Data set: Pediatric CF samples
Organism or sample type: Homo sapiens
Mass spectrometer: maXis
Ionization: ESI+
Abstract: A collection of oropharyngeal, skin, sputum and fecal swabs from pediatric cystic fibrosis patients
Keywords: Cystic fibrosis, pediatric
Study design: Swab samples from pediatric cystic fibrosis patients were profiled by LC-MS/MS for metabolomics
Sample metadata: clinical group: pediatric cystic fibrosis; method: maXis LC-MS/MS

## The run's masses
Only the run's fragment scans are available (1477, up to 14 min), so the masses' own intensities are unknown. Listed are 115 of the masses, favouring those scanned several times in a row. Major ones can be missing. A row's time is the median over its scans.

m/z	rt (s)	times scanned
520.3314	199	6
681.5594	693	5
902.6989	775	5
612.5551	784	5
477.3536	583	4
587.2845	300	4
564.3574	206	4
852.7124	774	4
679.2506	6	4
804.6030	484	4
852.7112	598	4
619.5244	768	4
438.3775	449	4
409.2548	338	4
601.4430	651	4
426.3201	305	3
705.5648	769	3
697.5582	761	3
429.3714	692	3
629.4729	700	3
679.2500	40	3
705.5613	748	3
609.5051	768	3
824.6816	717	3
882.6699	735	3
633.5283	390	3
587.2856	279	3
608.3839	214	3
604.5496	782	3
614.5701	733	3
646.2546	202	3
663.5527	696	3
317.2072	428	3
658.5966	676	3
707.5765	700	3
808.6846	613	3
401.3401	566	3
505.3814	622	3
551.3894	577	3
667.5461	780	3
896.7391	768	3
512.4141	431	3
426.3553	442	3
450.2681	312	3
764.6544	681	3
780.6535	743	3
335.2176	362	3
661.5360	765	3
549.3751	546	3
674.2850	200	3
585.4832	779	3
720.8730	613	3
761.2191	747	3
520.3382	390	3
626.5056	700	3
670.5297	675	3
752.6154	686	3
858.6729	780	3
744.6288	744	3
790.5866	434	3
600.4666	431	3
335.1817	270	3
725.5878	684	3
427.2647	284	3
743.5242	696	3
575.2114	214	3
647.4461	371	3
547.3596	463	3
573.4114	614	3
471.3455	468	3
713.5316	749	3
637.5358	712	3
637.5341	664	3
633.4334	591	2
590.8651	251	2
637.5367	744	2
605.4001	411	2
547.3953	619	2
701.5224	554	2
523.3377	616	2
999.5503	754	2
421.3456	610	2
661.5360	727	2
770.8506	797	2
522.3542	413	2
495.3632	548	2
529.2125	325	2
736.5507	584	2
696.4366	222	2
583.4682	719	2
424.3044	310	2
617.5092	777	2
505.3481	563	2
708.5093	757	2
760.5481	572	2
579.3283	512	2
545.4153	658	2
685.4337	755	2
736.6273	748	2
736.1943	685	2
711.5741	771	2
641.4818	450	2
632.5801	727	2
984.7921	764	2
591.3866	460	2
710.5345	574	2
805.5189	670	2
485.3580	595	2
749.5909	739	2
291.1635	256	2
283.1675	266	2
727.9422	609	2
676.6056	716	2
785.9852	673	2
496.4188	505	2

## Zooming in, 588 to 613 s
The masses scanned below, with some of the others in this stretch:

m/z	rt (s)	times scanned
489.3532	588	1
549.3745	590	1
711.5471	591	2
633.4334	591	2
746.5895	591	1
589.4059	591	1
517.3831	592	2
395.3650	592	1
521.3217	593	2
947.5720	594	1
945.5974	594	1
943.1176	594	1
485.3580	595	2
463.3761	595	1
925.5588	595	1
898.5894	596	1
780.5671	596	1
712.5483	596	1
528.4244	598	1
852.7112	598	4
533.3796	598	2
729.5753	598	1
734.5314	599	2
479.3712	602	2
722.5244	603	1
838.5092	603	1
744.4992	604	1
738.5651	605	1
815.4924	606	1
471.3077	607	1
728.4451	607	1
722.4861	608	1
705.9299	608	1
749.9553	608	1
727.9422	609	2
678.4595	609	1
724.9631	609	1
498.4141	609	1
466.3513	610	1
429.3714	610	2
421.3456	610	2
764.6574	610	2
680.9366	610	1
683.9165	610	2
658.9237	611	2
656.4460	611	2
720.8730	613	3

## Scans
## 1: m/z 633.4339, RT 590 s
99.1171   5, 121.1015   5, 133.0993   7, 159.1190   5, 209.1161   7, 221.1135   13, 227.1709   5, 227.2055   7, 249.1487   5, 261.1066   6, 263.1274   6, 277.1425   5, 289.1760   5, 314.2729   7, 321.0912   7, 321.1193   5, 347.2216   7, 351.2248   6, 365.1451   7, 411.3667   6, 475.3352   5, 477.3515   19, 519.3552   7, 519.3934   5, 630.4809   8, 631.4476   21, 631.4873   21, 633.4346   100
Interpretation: Low-mass fragments fit 121.1015 C9H13+, 99.1171 C7H15+.

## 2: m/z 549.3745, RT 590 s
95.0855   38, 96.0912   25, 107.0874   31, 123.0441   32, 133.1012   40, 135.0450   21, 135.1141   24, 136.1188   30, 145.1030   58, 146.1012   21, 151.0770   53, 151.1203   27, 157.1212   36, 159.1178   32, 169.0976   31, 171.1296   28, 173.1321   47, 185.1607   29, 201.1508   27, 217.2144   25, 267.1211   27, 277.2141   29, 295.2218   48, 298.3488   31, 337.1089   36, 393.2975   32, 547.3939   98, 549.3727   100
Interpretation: Low-mass fragments fit 173.1321 C13H17+, 133.1012 C10H13+, 123.0441 C7H7O2+, 95.0855 C7H11+.

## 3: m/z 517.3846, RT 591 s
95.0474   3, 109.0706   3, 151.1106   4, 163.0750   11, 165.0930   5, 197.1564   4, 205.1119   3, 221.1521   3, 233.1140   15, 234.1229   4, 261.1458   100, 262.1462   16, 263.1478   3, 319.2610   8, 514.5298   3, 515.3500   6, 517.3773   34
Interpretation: C30H54NaO5+; most likely C30H54O5 as [M+Na]+. No structure assigned. A better scan would help confirm this. Estimated probability 0.92.
Peak formulas, by exact mass:
  163.0750: C10H11O2+
  233.1140: C12H18NaO3+
  261.1458: C14H22NaO3+
  319.2610: C19H36NaO2+

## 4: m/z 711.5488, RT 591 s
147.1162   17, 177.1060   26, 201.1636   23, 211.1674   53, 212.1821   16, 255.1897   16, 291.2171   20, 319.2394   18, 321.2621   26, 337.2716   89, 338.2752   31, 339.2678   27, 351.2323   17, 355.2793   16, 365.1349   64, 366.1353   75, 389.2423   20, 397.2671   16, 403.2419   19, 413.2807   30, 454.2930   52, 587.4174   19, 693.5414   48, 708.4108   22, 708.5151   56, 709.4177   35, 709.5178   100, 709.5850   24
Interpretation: Losses from the precursor: H2O to 693.5414. Low-mass fragments fit 147.1162 C11H15+.

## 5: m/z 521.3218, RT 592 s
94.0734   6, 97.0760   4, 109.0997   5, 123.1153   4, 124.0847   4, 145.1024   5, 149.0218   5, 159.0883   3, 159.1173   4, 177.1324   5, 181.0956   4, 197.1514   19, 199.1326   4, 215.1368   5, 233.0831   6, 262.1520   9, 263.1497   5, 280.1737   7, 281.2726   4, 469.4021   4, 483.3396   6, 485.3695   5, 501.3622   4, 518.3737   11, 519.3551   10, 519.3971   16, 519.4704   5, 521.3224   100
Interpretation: Low-mass fragments fit 159.1173 C12H15+, 97.0760 C5H9N2+.

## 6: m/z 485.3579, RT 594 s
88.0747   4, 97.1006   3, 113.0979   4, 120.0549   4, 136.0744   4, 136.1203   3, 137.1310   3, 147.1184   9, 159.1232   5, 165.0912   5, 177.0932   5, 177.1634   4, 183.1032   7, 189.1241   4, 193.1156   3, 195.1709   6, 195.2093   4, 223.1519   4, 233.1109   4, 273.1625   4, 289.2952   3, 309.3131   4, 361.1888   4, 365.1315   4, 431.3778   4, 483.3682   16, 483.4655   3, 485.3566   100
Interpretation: Low-mass fragments fit 165.0912 C10H13O2+, 159.1232 C6H15N4O+, 120.0549 C6H6N3+, 97.1006 C7H13+.

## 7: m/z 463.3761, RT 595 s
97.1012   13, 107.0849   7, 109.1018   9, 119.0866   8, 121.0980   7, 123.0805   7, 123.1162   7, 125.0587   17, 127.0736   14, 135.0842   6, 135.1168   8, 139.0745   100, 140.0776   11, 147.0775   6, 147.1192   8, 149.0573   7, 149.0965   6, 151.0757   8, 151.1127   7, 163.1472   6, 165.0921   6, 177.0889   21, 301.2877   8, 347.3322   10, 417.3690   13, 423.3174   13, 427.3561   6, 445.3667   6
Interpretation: Low-mass fragments fit 163.1472 C12H19+, 151.0757 C9H11O2+, 149.0965 C10H13O+, 135.1168 C10H15+, 123.1162 C9H15+, 123.0805 C8H11O+, 107.0849 C8H11+, 97.1012 C7H13+.

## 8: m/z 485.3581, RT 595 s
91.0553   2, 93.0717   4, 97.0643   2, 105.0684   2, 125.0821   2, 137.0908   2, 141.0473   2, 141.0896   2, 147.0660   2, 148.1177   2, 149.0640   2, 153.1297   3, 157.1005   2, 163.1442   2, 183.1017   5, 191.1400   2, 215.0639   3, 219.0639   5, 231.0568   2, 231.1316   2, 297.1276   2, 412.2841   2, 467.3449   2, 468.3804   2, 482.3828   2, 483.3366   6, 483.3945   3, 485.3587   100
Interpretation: Low-mass fragments fit 163.1442 C7H19N2O2+, 157.1005 C12H13+, 125.0821 C5H9N4+.

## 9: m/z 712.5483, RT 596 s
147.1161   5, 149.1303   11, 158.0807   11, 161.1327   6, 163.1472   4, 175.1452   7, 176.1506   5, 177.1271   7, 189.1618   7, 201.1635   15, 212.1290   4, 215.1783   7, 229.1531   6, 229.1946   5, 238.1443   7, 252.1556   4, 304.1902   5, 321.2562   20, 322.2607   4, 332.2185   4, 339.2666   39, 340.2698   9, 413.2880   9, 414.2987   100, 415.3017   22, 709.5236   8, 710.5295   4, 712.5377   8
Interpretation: [M+H]+ of C44H73NO6; a weak lead is CCCCCC=CCC=CCCCCCCCC(=O)OC1CCC2(C)C(CCC3C2CC(O)C2(C)C(C(C)CCC(=O)NCC(=O)O)CCC32)C1 or something close to it. Estimated probability 0.56. Likely class: Steroids and steroid derivatives.
Peak formulas, by exact mass:
  147.1161: C11H15+
  158.0807: C7H12NO3+
  161.1327: C12H17+
  177.1271: C12H17O+
  201.1635: C15H21+
  215.1783: C16H23+
  229.1946: C17H25+
  238.1443: C13H20NO3+
  304.1902: C18H26NO3+
  321.2562: C24H33+
  339.2666: C24H35O+
  413.2880: C23H41O6+
  414.2987: C26H40NO3+

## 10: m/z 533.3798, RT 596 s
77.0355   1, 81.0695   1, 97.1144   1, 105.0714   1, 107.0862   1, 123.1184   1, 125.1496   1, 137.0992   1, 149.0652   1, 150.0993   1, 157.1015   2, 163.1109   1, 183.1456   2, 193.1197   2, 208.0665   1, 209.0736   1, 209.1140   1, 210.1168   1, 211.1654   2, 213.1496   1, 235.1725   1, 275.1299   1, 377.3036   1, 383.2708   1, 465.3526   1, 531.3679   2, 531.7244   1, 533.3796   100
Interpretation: Tentative composition C30H54NaO6+. A better scan would help confirm this.

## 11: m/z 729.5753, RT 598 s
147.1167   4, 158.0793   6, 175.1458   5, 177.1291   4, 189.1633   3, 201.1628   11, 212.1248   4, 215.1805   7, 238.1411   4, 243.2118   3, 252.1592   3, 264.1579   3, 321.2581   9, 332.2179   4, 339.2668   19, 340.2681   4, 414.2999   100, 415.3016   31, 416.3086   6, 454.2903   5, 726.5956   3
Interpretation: Appears at about the same time as scan 9, and the two masses fit one molecule, C44H73NO6, as [M+H]+ there and [M+NH4]+ here. The ion is then C44H77N2O6+.
Peak formulas, by exact mass:
  201.1628: C15H21+
  321.2581: C24H33+
  339.2668: C24H35O+
  414.2999: C26H40NO3+

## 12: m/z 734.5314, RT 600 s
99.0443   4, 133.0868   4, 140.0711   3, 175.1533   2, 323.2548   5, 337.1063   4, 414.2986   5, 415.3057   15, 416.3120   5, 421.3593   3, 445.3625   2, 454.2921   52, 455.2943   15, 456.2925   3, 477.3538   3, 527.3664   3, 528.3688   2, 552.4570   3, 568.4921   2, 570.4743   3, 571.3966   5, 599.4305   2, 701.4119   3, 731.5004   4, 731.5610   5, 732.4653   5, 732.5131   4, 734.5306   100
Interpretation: Appears at about the same time as scan 9, and together they fit one molecule, C44H73NO6, as [M+H]+ there and [M+Na]+ here. [M+Na]+ of C44H73NO6; a weak lead is CCCCCC=CCC=CCCCCCCCC(=O)OC1CCC2(C)C(CCC3C2CC(O)C2(C)C(C(C)CCC(=O)NCC(=O)O)CCC32)C1 or something close to it. Estimated probability 0.52. Likely class: Steroids and steroid derivatives. This ion alone may not settle the call.
Peak formulas, by exact mass:
  99.0443: C5H7O2+
  140.0711: C7H10NO2+
  323.2548: C18H36NaO3+
  415.3057: C23H43O6+
  445.3625: C27H50NaO3+
  454.2921: C26H41NNaO4+
  477.3538: C27H50NaO5+
  528.3688: C32H50NO5+
  552.4570: C31H63NNaO5+
  570.4743: C33H64NO6+
  599.4305: C37H59O6+
  734.5306: C44H73NNaO6+ (precursor)

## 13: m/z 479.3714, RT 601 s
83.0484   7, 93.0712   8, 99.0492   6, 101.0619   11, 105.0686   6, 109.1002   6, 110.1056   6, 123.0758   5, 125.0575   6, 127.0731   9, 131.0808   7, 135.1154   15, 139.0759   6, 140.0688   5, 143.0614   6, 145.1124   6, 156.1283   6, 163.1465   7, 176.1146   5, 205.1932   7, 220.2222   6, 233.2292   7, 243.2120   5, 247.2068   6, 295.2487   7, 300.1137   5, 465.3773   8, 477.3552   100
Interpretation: Tentative composition C29H51O5+.

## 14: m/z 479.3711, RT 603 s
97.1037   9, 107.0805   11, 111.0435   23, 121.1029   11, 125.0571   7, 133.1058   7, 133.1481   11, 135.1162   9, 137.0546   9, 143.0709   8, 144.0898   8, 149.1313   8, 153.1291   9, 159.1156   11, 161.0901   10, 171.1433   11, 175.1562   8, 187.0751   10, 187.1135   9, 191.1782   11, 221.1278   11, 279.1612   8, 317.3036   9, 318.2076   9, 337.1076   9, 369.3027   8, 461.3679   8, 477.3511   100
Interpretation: Tentative composition C29H51O5+. Some main peaks are unassigned, so the spectrum may be mixed.

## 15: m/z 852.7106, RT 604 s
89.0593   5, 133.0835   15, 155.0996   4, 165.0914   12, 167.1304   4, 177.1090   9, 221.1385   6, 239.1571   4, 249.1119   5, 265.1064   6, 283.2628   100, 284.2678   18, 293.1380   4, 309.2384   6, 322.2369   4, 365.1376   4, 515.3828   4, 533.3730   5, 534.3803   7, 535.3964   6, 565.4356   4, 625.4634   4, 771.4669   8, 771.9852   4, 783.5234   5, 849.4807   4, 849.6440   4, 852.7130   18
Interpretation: Low-mass fragments fit 165.0914 C10H13O2+, 89.0593 C4H9O2+.

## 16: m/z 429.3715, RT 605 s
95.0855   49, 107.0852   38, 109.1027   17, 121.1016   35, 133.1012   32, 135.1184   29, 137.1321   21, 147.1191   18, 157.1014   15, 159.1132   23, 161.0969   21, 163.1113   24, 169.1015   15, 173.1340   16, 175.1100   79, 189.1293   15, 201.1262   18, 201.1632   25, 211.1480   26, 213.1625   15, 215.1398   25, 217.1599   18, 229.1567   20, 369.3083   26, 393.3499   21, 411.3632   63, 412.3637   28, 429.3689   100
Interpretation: Losses from the precursor: 2 H2O to 393.3499. Low-mass fragments fit 169.1015 C13H13+, 157.1014 C12H13+, 137.1321 C10H17+, 133.1012 C10H13+, 121.1016 C9H13+, 107.0852 C8H11+, 95.0855 C7H11+.

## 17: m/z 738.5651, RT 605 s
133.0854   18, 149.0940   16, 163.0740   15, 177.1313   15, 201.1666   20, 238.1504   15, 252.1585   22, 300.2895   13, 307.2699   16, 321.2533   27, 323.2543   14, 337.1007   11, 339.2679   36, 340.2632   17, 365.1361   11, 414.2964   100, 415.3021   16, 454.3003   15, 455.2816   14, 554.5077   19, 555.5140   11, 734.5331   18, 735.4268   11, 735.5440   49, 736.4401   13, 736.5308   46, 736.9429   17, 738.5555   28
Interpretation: Ion formula C46H76NO6+; adduct and structure open.

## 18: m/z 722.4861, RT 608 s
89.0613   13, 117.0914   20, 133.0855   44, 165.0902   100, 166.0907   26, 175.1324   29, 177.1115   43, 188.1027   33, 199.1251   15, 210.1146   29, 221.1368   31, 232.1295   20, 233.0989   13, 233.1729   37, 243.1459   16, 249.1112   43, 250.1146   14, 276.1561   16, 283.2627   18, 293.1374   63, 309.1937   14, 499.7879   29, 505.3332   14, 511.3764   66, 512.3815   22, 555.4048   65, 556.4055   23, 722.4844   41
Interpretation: Low-mass fragments fit 117.0914 C6H13O2+.

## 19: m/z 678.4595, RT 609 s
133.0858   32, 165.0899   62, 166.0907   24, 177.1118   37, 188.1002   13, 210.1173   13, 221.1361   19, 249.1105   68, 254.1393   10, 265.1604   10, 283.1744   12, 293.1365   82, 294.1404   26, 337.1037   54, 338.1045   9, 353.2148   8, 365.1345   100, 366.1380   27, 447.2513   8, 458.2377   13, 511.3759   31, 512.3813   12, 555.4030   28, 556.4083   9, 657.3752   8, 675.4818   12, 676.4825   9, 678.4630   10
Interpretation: Low-mass fragments fit 133.0858 C6H13O3+.

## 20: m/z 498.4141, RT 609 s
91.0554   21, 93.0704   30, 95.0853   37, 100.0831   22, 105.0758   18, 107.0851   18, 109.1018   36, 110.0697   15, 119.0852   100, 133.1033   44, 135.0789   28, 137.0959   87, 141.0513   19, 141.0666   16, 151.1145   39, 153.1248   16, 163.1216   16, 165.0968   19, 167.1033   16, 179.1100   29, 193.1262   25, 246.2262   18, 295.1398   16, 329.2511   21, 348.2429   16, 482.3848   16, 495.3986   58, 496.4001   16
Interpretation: Low-mass fragments fit 137.0959 C9H13O+, 119.0852 C9H11+, 109.1018 C8H13+, 107.0851 C8H11+, 95.0853 C7H11+, 93.0704 C7H9+.

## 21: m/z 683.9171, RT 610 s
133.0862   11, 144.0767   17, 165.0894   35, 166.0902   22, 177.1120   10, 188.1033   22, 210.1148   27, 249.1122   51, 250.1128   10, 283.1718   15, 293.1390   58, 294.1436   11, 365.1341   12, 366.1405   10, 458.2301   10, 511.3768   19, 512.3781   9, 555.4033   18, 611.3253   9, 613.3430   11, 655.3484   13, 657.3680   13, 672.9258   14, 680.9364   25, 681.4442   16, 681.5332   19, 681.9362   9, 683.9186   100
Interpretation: Formula candidates: C17H17BrClKN5O15+, score 0.24. Low-mass fragments fit 144.0767 C5H10N3O2+, 133.0862 C6H13O3+.

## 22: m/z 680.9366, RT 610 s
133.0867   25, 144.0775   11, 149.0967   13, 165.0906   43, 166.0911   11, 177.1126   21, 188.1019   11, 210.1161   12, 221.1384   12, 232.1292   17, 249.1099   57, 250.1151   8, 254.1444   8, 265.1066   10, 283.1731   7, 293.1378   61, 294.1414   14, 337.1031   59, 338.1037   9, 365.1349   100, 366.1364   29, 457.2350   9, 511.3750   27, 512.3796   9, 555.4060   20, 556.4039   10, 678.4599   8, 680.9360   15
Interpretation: No confident match or formula.

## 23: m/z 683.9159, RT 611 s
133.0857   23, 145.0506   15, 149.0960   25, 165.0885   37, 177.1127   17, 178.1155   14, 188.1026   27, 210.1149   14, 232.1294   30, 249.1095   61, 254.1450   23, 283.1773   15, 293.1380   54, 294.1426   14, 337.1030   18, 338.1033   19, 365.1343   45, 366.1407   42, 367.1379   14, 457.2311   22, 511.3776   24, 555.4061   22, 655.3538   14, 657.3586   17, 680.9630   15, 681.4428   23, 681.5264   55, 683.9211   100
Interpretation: Low-mass fragments fit 149.0960 C10H13O+, 145.0506 C7H5N4+, 133.0857 C6H13O3+.

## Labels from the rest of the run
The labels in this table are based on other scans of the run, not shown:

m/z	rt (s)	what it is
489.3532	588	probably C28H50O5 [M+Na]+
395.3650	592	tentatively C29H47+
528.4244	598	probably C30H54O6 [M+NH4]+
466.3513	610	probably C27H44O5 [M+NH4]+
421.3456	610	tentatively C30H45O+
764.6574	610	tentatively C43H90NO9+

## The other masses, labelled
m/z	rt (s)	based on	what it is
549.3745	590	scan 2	not assigned
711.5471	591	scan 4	not assigned
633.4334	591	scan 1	not assigned
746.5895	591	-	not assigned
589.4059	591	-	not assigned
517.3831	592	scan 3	probably C30H54O5 [M+Na]+
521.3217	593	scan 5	not assigned
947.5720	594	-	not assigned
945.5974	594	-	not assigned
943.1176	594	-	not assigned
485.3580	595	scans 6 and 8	not assigned
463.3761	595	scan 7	not assigned
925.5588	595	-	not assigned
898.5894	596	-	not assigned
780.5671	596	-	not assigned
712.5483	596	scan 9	tentatively CCCCCC=CCC=CCCCCCCCC(=O)OC1CCC2(C)C(CCC3C2CC(O)C2(C)C(C(C)CCC(=O)NCC(=O)O)CCC32)C1 or an isomer, C44H73NO6 [M+H]+
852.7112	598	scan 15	not assigned
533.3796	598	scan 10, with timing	probably [M+Na]+ of the molecule that gives 528.4244 (C30H54O6)
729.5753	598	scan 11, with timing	probably [M+NH4]+ of the molecule that gives 712.5483 (C44H73NO6)
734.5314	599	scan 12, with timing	probably [M+Na]+ of the molecule that gives 712.5483 (C44H73NO6)
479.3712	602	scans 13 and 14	tentatively C29H51O5+
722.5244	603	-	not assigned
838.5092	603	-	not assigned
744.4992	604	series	probably an ethoxylated polymer, one of a series with steps of C2H4O
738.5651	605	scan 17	probably C46H76NO6+
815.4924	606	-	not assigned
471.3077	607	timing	probably [M+Na]+ of the molecule that gives 466.3513 (C27H44O5)
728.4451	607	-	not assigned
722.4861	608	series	probably an ethoxylated polymer, one of a series with steps of C2H4O
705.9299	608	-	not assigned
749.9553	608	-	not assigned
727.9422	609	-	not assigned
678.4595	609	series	probably an ethoxylated polymer, one of a series with steps of C2H4O
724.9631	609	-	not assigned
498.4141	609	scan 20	not assigned
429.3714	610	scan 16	not assigned
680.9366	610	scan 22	not assigned
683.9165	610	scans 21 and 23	not assigned
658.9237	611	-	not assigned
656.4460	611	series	probably an ethoxylated polymer, one of a series with steps of C2H4O
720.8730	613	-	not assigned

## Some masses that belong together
- At 596 s, 3 masses probably come from one molecule, tentatively CCCCCC=CCC=CCCCCCCCC(=O)OC1CCC2(C)C(CCC3C2CC(O)C2(C)C(C(C)CCC(=O)NCC(=O)O)CCC32)C1 or an isomer (C44H73NO6): 712.5483 [M+H]+, 734.5314 [M+Na]+ and 729.5753 [M+NH4]+.
- At 598 s, 2 masses probably come from one molecule, C30H54O6: 528.4244 [M+NH4]+ and 533.3796 [M+Na]+.
- At 610 s, 2 masses probably come from one molecule, C27H44O5: 466.3513 [M+NH4]+ and 471.3077 [M+Na]+.